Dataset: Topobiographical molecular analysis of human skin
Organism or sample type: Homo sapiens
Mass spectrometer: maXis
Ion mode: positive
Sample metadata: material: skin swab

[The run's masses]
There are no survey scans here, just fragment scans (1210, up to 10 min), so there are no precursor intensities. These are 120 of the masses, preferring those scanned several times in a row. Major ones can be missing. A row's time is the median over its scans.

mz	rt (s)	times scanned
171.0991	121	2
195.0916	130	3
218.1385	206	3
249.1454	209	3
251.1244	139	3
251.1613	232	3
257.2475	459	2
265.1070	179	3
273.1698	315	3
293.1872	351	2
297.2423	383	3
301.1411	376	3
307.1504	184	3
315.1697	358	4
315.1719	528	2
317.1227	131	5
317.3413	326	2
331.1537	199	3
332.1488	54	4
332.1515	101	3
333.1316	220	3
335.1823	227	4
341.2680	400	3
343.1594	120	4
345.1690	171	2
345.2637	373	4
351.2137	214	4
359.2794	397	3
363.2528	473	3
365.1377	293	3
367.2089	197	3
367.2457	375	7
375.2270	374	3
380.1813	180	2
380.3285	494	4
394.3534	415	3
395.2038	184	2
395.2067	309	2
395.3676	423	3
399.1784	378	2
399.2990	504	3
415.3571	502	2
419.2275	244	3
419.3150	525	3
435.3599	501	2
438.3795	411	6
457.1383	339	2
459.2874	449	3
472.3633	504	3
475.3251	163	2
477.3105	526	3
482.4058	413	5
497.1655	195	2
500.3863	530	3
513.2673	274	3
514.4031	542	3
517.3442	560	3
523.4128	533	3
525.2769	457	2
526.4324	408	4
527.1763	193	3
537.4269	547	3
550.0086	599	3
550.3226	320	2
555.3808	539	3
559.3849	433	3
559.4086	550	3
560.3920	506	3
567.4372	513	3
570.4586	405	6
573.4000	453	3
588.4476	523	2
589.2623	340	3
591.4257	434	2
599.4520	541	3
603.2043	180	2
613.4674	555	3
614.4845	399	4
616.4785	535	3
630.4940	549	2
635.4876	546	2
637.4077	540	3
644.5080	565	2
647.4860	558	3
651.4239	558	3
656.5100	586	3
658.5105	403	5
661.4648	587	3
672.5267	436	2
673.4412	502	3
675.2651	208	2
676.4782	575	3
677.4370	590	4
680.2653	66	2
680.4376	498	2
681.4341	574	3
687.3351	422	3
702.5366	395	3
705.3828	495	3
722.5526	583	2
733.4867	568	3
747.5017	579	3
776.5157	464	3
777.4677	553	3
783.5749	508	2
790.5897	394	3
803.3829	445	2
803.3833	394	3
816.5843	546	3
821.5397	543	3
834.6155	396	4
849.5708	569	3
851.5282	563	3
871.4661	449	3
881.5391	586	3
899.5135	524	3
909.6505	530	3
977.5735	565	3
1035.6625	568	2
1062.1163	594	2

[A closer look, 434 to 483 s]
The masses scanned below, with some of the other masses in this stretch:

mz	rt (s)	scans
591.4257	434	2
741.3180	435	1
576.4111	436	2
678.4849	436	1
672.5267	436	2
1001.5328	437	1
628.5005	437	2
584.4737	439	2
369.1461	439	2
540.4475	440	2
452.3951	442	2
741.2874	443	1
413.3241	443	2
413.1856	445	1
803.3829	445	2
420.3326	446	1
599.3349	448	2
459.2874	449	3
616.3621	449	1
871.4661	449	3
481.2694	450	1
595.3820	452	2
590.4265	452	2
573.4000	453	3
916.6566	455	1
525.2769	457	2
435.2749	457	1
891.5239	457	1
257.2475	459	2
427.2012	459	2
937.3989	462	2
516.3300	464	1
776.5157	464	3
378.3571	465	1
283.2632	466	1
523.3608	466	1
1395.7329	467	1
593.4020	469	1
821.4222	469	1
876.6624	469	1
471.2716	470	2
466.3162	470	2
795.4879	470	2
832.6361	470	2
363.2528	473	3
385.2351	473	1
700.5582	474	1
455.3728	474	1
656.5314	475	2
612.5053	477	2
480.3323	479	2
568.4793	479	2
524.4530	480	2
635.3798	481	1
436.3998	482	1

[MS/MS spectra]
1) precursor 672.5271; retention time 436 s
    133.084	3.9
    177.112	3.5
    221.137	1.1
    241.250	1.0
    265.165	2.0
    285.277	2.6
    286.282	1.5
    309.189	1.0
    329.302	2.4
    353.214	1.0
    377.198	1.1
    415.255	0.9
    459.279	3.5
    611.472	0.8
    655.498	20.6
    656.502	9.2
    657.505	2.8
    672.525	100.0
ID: [M+NH4]+ of C34H70O11; a weak lead is CCCCCCCCCCCCCCOCCOCCOCCOCCOCCOCCOCCOCCOCCOCCO or something close to it. (p = 0.53). Class: Organooxygen compounds.
Peaks:
  133.084 = C6H13O3+
  177.112 = C8H17O4+
  221.137 = C10H21O5+
  241.250 = C16H33O+
  265.165 = C12H25O6+
  285.277 = C18H37O2+
  309.189 = C14H29O7+
  329.302 = C20H41O3+
  353.214 = C16H33O8+
  415.255 = C18H39O10+
  459.279 = C20H43O11+
  611.472 = C32H67O10+
  655.498 = C34H71O11+
  672.525 = C34H74NO11+ (precursor)

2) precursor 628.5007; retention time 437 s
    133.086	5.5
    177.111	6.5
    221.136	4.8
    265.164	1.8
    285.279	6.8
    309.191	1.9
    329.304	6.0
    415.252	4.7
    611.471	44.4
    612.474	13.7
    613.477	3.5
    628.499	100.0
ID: [M+NH4]+ of C32H66O10; a weak lead is CCCCCCCCCCCCCCOCCOCCOCCOCCOCCOCCOCCOCCOCCO or something close to it. (p = 0.52). Class: Organooxygen compounds.
Peaks:
  133.086 = C6H13O3+
  177.111 = C8H17O4+
  221.136 = C10H21O5+
  265.164 = C12H25O6+
  285.279 = C18H37O2+
  309.191 = C14H29O7+
  329.304 = C20H41O3+
  415.252 = C18H39O10+
  611.471 = C32H67O10+
  628.499 = C32H70NO10+ (precursor)

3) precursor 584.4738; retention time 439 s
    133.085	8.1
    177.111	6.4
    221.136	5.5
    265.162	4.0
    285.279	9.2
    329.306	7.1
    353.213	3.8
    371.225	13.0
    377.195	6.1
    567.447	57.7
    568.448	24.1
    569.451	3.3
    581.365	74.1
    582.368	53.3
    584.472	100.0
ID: The ion is C30H66NO9+.

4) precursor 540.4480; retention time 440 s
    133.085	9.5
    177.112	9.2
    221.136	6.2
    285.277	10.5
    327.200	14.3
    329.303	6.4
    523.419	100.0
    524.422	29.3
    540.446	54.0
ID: [M+NH4]+ of C28H58O8; a weak lead is CCCCCCCCCCCCCCOCCOCCOCCOCCOCCOCCOCCO or something close to it. (p = 0.65). Class: Organooxygen compounds.
Peaks:
  285.277 = C18H37O2+
  327.200 = C14H31O8+
  523.419 = C28H59O8+
  540.446 = C28H62NO8+ (precursor)

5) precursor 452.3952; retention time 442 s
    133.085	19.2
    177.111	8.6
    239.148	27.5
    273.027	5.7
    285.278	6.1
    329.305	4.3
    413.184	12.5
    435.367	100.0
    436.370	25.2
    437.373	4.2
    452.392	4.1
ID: [M+NH4]+ of C24H50O6; a weak lead is CCCCCCCCCCCCCCOCCOCCOCCOCCOCCO or something close to it. (p = 0.64). Class: Organooxygen compounds.
Peaks:
  239.148 = C10H23O6+
  435.367 = C24H51O6+
  452.392 = C24H54NO6+ (precursor)

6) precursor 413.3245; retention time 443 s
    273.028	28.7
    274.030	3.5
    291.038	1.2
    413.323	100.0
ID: Ion formula probably C22H46NaO5+. Another ion of the same compound would help confirm this.

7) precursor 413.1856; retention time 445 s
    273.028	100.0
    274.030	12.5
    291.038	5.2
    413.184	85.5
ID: [M+Na]+ of C22H31O4P; best candidate, uncertain: Isodecyl diphenyl phosphate, CC(C)CCCCCCCOP(=O)(Oc1ccccc1)Oc1ccccc1. (p = 0.57). Class: Organic phosphoric acids and derivatives.
Peaks:
  273.028 = C12H11NaO4P+
  413.184 = C22H31NaO4P+ (precursor)
Possible structures for C22H31O4P [M+Na]+ (probability):
  Isodecyl diphenyl phosphate, CC(C)CCCCCCCOP(=O)(Oc1ccccc1)Oc1ccccc1, p=0.57
  decyl diphenyl phosphate, CCCCCCCCCCOP(=O)(Oc1ccccc1)Oc1ccccc1, p=0.10
  3,7-dimethyloctyl diphenyl phosphate, CC(C)CCCC(C)CCOP(=O)(Oc1ccccc1)Oc1ccccc1, p=0.03
  something else, p=0.30

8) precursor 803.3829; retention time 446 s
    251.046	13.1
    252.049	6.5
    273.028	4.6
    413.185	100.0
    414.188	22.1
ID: Elutes with scan 7, and the two masses fit one molecule, C22H31O4P, as [M+Na]+ there and [2M+Na]+ here. The ion is then C44H62NaO8P2+.

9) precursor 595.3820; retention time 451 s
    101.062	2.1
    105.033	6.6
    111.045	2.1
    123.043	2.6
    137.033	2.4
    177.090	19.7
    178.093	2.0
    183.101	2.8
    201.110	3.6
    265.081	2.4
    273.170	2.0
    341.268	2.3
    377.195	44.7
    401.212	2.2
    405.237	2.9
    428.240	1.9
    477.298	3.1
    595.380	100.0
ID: Likely formula C31H56O9 ([M+Na]+, ion C31H56NaO9+). Another ion of the same compound would help confirm this. (p = 0.76).
Peaks:
  105.033 = C7H5O+
  111.045 = C6H7O2+
  123.043 = C7H7O2+
  177.090 = C11H13O2+
  183.101 = C10H15O3+
  273.170 = C14H25O5+
  377.195 = C19H30NaO6+
  595.380 = C31H56NaO9+ (precursor)

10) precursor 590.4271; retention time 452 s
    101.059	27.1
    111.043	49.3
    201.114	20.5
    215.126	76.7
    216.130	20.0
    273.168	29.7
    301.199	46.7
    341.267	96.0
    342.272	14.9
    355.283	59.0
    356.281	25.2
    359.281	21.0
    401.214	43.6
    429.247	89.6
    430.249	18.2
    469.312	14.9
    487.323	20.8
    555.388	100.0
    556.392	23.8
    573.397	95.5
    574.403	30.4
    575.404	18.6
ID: Comes out with scan 9, and together they fit one molecule, C31H56O9, as [M+Na]+ there and [M+NH4]+ here. That would make the ion C31H60NO9+.
Peaks:
  101.059 = C5H9O2+
  111.043 = C6H7O2+
  215.126 = C11H19O4+
  273.168 = C14H25O5+
  301.199 = C16H29O5+
  341.267 = C20H37O4+
  355.283 = C21H39O4+
  356.281 = C20H38NO4+
  359.281 = C20H39O5+
  487.323 = C26H47O8+
  555.388 = C31H55O8+
  573.397 = C31H57O9+

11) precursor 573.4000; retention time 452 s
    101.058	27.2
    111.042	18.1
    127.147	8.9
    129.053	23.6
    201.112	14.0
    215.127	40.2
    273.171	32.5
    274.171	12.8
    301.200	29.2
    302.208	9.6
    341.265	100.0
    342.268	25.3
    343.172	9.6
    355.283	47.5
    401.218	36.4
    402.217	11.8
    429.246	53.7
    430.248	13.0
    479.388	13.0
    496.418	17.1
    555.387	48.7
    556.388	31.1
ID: Elutes with scan 9, and the two masses fit one molecule, C31H56O9, as [M+Na]+ there and [M+H]+ here. The ion is then C31H57O9+.
Peaks:
  101.058 = C5H9O2+
  111.042 = C6H7O2+
  127.147 = C9H19+
  129.053 = C6H9O3+
  201.112 = C10H17O4+
  215.127 = C11H19O4+
  273.171 = C14H25O5+
  301.200 = C16H29O5+
  341.265 = C20H37O4+
  343.172 = C17H27O7+
  355.283 = C21H39O4+
  401.218 = C20H33O8+
  429.246 = C22H37O8+
  555.387 = C31H55O8+

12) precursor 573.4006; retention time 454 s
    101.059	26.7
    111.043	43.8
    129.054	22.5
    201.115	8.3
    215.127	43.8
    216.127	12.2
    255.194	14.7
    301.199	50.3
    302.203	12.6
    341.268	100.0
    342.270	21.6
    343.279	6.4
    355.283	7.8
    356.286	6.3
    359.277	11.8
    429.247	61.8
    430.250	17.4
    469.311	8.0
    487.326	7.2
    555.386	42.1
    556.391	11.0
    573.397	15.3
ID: Appears at about the same time as scan 9, and together they fit one molecule, C31H56O9, as [M+Na]+ there and [M+H]+ here. That would make the ion C31H57O9+.
Peaks:
  101.059 = C5H9O2+
  111.043 = C6H7O2+
  129.054 = C6H9O3+
  215.127 = C11H19O4+
  255.194 = C15H27O3+
  301.199 = C16H29O5+
  341.268 = C20H37O4+
  343.279 = C20H39O4+
  355.283 = C21H39O4+
  359.277 = C20H39O5+
  429.247 = C22H37O8+
  469.311 = C26H45O7+
  487.326 = C26H47O8+
  555.386 = C31H55O8+
  573.397 = C31H57O9+ (precursor)

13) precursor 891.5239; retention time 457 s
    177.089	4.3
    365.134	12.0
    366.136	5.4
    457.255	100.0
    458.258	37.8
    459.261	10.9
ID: Likely formula C25H38O6 ([2M+Na]+, ion C50H76NaO12+). Another ion of the same compound would help confirm this. (p = 0.82)

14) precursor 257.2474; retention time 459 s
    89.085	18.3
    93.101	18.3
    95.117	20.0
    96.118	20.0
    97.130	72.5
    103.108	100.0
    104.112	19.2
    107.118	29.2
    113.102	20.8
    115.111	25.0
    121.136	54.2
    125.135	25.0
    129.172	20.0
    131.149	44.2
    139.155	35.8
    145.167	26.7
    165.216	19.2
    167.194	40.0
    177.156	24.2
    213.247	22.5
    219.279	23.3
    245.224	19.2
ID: Ion formula probably C16H33O2+. A better scan would help confirm this. Much of the strong signal is not assigned to this ion.

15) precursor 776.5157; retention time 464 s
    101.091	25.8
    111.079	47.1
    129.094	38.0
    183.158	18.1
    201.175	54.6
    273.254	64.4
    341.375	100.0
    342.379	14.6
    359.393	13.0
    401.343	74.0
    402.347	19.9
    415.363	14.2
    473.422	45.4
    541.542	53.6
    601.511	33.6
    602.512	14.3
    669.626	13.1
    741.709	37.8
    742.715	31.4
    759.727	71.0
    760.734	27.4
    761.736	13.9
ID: Ion formula probably C40H74NO13+. A better scan would help confirm this. (p = 0.81).
Peaks:
  111.079 = C7H11O+
  273.254 = C20H33+
  341.375 = C23H49O+
  401.343 = C27H45O2+
  473.422 = C28H57O5+
  601.511 = C39H69O4+

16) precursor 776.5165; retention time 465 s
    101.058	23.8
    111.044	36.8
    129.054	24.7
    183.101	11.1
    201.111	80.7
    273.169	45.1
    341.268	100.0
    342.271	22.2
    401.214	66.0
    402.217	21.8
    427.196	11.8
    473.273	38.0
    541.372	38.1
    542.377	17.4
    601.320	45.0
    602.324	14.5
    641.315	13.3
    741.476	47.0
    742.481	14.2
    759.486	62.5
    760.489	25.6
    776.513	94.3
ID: Likely formula C40H70O13 ([M+NH4]+, ion C40H74NO13+). (p = 0.82).
Peaks:
  101.058 = C5H9O2+
  111.044 = C6H7O2+
  129.054 = C6H9O3+
  183.101 = C10H15O3+
  201.111 = C10H17O4+
  273.169 = C14H25O5+
  341.268 = C20H37O4+
  401.214 = C20H33O8+
  473.273 = C24H41O9+
  541.372 = C30H53O8+
  741.476 = C40H69O12+
  759.486 = C40H71O13+
  776.513 = C40H74NO13+ (precursor)

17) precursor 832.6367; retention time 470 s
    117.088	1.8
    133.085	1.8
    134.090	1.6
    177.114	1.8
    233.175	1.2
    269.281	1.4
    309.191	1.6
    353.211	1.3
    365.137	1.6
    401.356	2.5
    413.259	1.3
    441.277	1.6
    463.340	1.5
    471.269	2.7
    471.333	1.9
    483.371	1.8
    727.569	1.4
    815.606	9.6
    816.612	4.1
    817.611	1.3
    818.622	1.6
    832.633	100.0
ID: The ion is C42H90NO14+. A better scan would help confirm this.

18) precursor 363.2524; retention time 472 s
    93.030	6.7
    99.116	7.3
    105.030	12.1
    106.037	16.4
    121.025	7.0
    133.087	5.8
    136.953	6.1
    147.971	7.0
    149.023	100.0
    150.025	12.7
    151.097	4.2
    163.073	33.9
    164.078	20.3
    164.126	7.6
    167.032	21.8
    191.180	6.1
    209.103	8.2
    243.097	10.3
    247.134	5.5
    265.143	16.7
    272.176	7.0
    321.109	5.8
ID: Likely formula C22H34O4 ([M+H]+, ion C22H35O4+). (p = 0.97). Class: Benzene and substituted derivatives.
Peaks:
  99.116 = C7H15+
  149.023 = C8H5O3+
  151.097 = C6H15O4+
  163.073 = C10H11O2+
  167.032 = C8H7O4+
  191.180 = C14H23+
  247.134 = C15H19O3+
  265.143 = C15H21O4+
Possible structures for C22H34O4 [M+H]+ (probability):
  diheptyl benzene-1,4-dicarboxylate, CCCCCCCOC(=O)c1ccc(C(=O)OCCCCCCC)cc1, p=0.09
  bis(5-methylhexyl) benzene-1,4-dicarboxylate, CC(C)CCCCOC(=O)c1ccc(C(=O)OCCCCC(C)C)cc1, p=0.05
  Diheptyl phthalate, CCCCCCCOC(=O)c1ccccc1C(=O)OCCCCCCC, p=0.05
  bis(2,4-dimethylpentan-3-yl) benzene-1,4-dicarboxylate, CC(C)C(OC(=O)c1ccc(C(=O)OC(C(C)C)C(C)C)cc1)C(C)C, p=0.05
  bis(2-methylhexyl) benzene-1,4-dicarboxylate, CCCCC(C)COC(=O)c1ccc(C(=O)OCC(C)CCCC)cc1, p=0.03
  something else, p=0.73

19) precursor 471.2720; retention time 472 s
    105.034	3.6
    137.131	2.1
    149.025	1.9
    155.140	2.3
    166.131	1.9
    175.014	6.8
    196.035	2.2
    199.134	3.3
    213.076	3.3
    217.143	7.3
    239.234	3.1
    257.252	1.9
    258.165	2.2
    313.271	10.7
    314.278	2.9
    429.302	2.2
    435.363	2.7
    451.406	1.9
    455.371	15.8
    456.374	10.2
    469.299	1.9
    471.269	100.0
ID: Ion formula probably C26H40NaO6+. Another ion of the same compound would help confirm this.

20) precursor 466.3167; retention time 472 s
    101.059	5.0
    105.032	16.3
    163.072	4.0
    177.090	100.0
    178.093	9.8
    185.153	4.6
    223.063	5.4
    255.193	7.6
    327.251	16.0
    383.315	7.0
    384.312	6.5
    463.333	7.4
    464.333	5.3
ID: Likely formula C26H40O6 ([M+NH4]+, ion C26H44NO6+). (p = 0.79).
Peaks:
  101.059 = C5H9O2+
  105.032 = C7H5O+
  177.090 = C11H13O2+
  185.153 = C11H21O2+
  255.193 = C15H27O3+
  327.251 = C19H35O4+
  383.315 = C23H43O4+
  384.312 = C22H42NO4+

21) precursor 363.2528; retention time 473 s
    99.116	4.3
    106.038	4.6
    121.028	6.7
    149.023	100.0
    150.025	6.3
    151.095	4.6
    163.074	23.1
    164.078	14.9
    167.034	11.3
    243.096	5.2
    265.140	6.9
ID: Likely formula C22H34O4 ([M+H]+, ion C22H35O4+). (p = 0.96). Class: Benzene and substituted derivatives.
Peaks:
  99.116 = C7H15+
  121.028 = C7H5O2+
  149.023 = C8H5O3+
  151.095 = C6H15O4+
  163.074 = C10H11O2+
  167.034 = C8H7O4+
  265.140 = C15H21O4+
Possible structures for C22H34O4 [M+H]+ (probability):
  diheptyl benzene-1,4-dicarboxylate, CCCCCCCOC(=O)c1ccc(C(=O)OCCCCCCC)cc1, p=0.09
  bis(5-methylhexyl) benzene-1,4-dicarboxylate, CC(C)CCCCOC(=O)c1ccc(C(=O)OCCCCC(C)C)cc1, p=0.05
  Diheptyl phthalate, CCCCCCCOC(=O)c1ccccc1C(=O)OCCCCCCC, p=0.05
  bis(2,4-dimethylpentan-3-yl) benzene-1,4-dicarboxylate, CC(C)C(OC(=O)c1ccc(C(=O)OC(C(C)C)C(C)C)cc1)C(C)C, p=0.05
  bis(2-methylhexyl) benzene-1,4-dicarboxylate, CCCCC(C)COC(=O)c1ccc(C(=O)OCC(C)CCCC)cc1, p=0.03
  something else, p=0.73

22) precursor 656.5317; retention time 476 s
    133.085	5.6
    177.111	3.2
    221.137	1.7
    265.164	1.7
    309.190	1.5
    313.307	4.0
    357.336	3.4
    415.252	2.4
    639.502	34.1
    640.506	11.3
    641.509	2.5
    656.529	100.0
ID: [M+NH4]+ of C34H70O10; a weak lead is CCCCCCCCCCCCCCCCOCCOCCOCCOCCOCCOCCOCCOCCOCCO or something close to it. (p = 0.51). Class: Organooxygen compounds.
Peaks:
  265.164 = C12H25O6+
  309.190 = C14H29O7+
  313.307 = C20H41O2+
  357.336 = C22H45O3+
  415.252 = C18H39O10+
  639.502 = C34H71O10+
  656.529 = C34H74NO10+ (precursor)

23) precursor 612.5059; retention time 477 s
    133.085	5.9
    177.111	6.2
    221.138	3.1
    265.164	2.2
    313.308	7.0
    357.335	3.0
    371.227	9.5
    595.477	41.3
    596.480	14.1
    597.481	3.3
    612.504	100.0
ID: [M+NH4]+ of C32H66O9; a weak lead is CCCCCCCCCCCCCCCCOCCOCCOCCOCCOCCOCCOCCOCCO or something close to it. (p = 0.57). Class: Organooxygen compounds.
Peaks:
  265.164 = C12H25O6+
  313.308 = C20H41O2+
  371.227 = C16H35O9+
  595.477 = C32H67O9+
  612.504 = C32H70NO9+ (precursor)

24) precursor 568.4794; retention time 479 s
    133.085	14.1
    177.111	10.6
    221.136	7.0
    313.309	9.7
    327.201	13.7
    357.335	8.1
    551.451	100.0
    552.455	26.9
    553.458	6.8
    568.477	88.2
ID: [M+NH4]+ of C30H62O8; a weak lead is CCCCCCCCCCCCCCCCOCCOCCOCCOCCOCCOCCOCCO or something close to it. (p = 0.52). Class: Organooxygen compounds.
Peaks:
  327.201 = C14H31O8+
  551.451 = C30H63O8+
  568.477 = C30H66NO8+ (precursor)

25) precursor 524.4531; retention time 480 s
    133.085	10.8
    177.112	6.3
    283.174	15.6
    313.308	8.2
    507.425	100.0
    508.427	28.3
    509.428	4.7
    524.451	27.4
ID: [M+NH4]+ of C28H58O7; a weak lead is CCCCCCCCCCCCCCCCOCCOCCOCCOCCOCCOCCO or something close to it. (p = 0.53). Class: Organooxygen compounds.
Peaks:
  283.174 = C12H27O7+
  507.425 = C28H59O7+
  524.451 = C28H62NO7+ (precursor)

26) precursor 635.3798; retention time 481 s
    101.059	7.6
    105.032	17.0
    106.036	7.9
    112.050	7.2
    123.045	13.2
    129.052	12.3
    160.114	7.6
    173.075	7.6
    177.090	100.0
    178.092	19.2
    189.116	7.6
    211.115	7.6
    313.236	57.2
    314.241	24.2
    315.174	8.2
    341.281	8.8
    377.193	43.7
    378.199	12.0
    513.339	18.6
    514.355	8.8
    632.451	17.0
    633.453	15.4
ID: The ion is C35H55O10+. Another ion of the same compound would help confirm this. (p = 0.95).
Peaks:
  101.059 = C5H9O2+
  105.032 = C7H5O+
  123.045 = C7H7O2+
  177.090 = C11H13O2+
  211.115 = C8H19O6+
  313.236 = C18H33O4+
  315.174 = C23H23O+
  341.281 = C24H37O+
  377.193 = C21H29O6+
  513.339 = C28H49O8+

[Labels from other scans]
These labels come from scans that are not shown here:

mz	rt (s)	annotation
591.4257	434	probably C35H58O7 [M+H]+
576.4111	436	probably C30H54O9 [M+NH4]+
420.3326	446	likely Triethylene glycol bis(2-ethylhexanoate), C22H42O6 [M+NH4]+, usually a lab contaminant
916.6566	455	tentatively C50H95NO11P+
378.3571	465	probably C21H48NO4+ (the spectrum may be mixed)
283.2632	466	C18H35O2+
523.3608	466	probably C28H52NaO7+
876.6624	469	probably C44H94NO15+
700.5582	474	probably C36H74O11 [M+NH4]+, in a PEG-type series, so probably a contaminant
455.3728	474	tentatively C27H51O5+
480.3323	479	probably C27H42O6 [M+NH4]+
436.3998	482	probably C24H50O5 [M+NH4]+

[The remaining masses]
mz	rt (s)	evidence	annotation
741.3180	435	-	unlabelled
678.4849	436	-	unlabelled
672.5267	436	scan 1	tentatively CCCCCCCCCCCCCCOCCOCCOCCOCCOCCOCCOCCOCCOCCOCCO or an isomer, C34H70O11 [M+NH4]+, usually a lab contaminant
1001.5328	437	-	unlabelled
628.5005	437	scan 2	tentatively CCCCCCCCCCCCCCOCCOCCOCCOCCOCCOCCOCCOCCOCCO or an isomer, C32H66O10 [M+NH4]+, usually a lab contaminant
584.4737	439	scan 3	probably C30H66NO9+, in a PEG-type series, so probably a contaminant
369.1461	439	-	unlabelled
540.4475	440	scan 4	tentatively CCCCCCCCCCCCCCOCCOCCOCCOCCOCCOCCOCCO or an isomer, C28H58O8 [M+NH4]+, usually a lab contaminant
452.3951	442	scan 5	tentatively CCCCCCCCCCCCCCOCCOCCOCCOCCOCCO or an isomer, C24H50O6 [M+NH4]+, usually a lab contaminant
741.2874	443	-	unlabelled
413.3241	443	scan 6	tentatively C22H46NaO5+
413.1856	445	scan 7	tentatively Isodecyl diphenyl phosphate, C22H31O4P [M+Na]+, usually a lab contaminant
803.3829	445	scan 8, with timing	probably [2M+Na]+ of the molecule that gives 413.1856 (tentatively Isodecyl diphenyl phosphate), usually a lab contaminant
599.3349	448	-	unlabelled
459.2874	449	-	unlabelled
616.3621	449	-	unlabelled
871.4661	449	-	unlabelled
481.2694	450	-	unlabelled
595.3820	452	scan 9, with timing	probably [M+Na]+ of the molecule that gives 573.4000 (C31H56O9)
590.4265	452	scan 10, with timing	probably [M+NH4]+ of the molecule that gives 573.4000 (C31H56O9)
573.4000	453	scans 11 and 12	probably C31H56O9 [M+H]+
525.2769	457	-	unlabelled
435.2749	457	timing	probably [M+H]+ of the molecule that gives 891.5239 (C25H38O6)
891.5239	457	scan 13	probably C25H38O6 [2M+Na]+
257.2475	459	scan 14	tentatively C16H33O2+ (the spectrum may be mixed)
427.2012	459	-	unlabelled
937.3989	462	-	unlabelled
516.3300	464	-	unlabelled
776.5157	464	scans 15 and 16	probably C40H70O13 [M+NH4]+
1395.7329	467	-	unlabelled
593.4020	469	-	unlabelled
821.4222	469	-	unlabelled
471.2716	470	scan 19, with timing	probably [M+Na]+ of the molecule that gives 466.3162 (C26H40O6)
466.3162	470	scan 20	probably C26H40O6 [M+NH4]+
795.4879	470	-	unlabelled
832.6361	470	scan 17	probably C42H90NO14+
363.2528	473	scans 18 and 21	probably C22H34O4 [M+H]+
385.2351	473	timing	probably [M+Na]+ of the molecule that gives 363.2528 (C22H34O4)
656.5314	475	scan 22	tentatively CCCCCCCCCCCCCCCCOCCOCCOCCOCCOCCOCCOCCOCCOCCO or an isomer, C34H70O10 [M+NH4]+, usually a lab contaminant
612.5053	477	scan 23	tentatively CCCCCCCCCCCCCCCCOCCOCCOCCOCCOCCOCCOCCOCCO or an isomer, C32H66O9 [M+NH4]+, usually a lab contaminant
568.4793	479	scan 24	tentatively CCCCCCCCCCCCCCCCOCCOCCOCCOCCOCCOCCOCCO or an isomer, C30H62O8 [M+NH4]+, usually a lab contaminant
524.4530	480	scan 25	tentatively CCCCCCCCCCCCCCCCOCCOCCOCCOCCOCCOCCO or an isomer, C28H58O7 [M+NH4]+, usually a lab contaminant
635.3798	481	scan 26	probably C35H55O10+

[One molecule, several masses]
- At 445 s, 2 masses probably come from one molecule, tentatively Isodecyl diphenyl phosphate (C22H31O4P), usually a lab contaminant: 413.1856 [M+Na]+ and 803.3829 [2M+Na]+.
- At 453 s, 3 masses probably come from one molecule, C31H56O9: 573.4000 [M+H]+, 595.3820 [M+Na]+ and 590.4265 [M+NH4]+.
- At 457 s, 2 masses probably come from one molecule, C25H38O6: 891.5239 [2M+Na]+ and 435.2749 [M+H]+.
- At 470 s, 2 masses probably come from one molecule, C26H40O6: 466.3162 [M+NH4]+ and 471.2716 [M+Na]+.
- At 473 s, 2 masses probably come from one molecule, C22H34O4: 363.2528 [M+H]+ and 385.2351 [M+Na]+.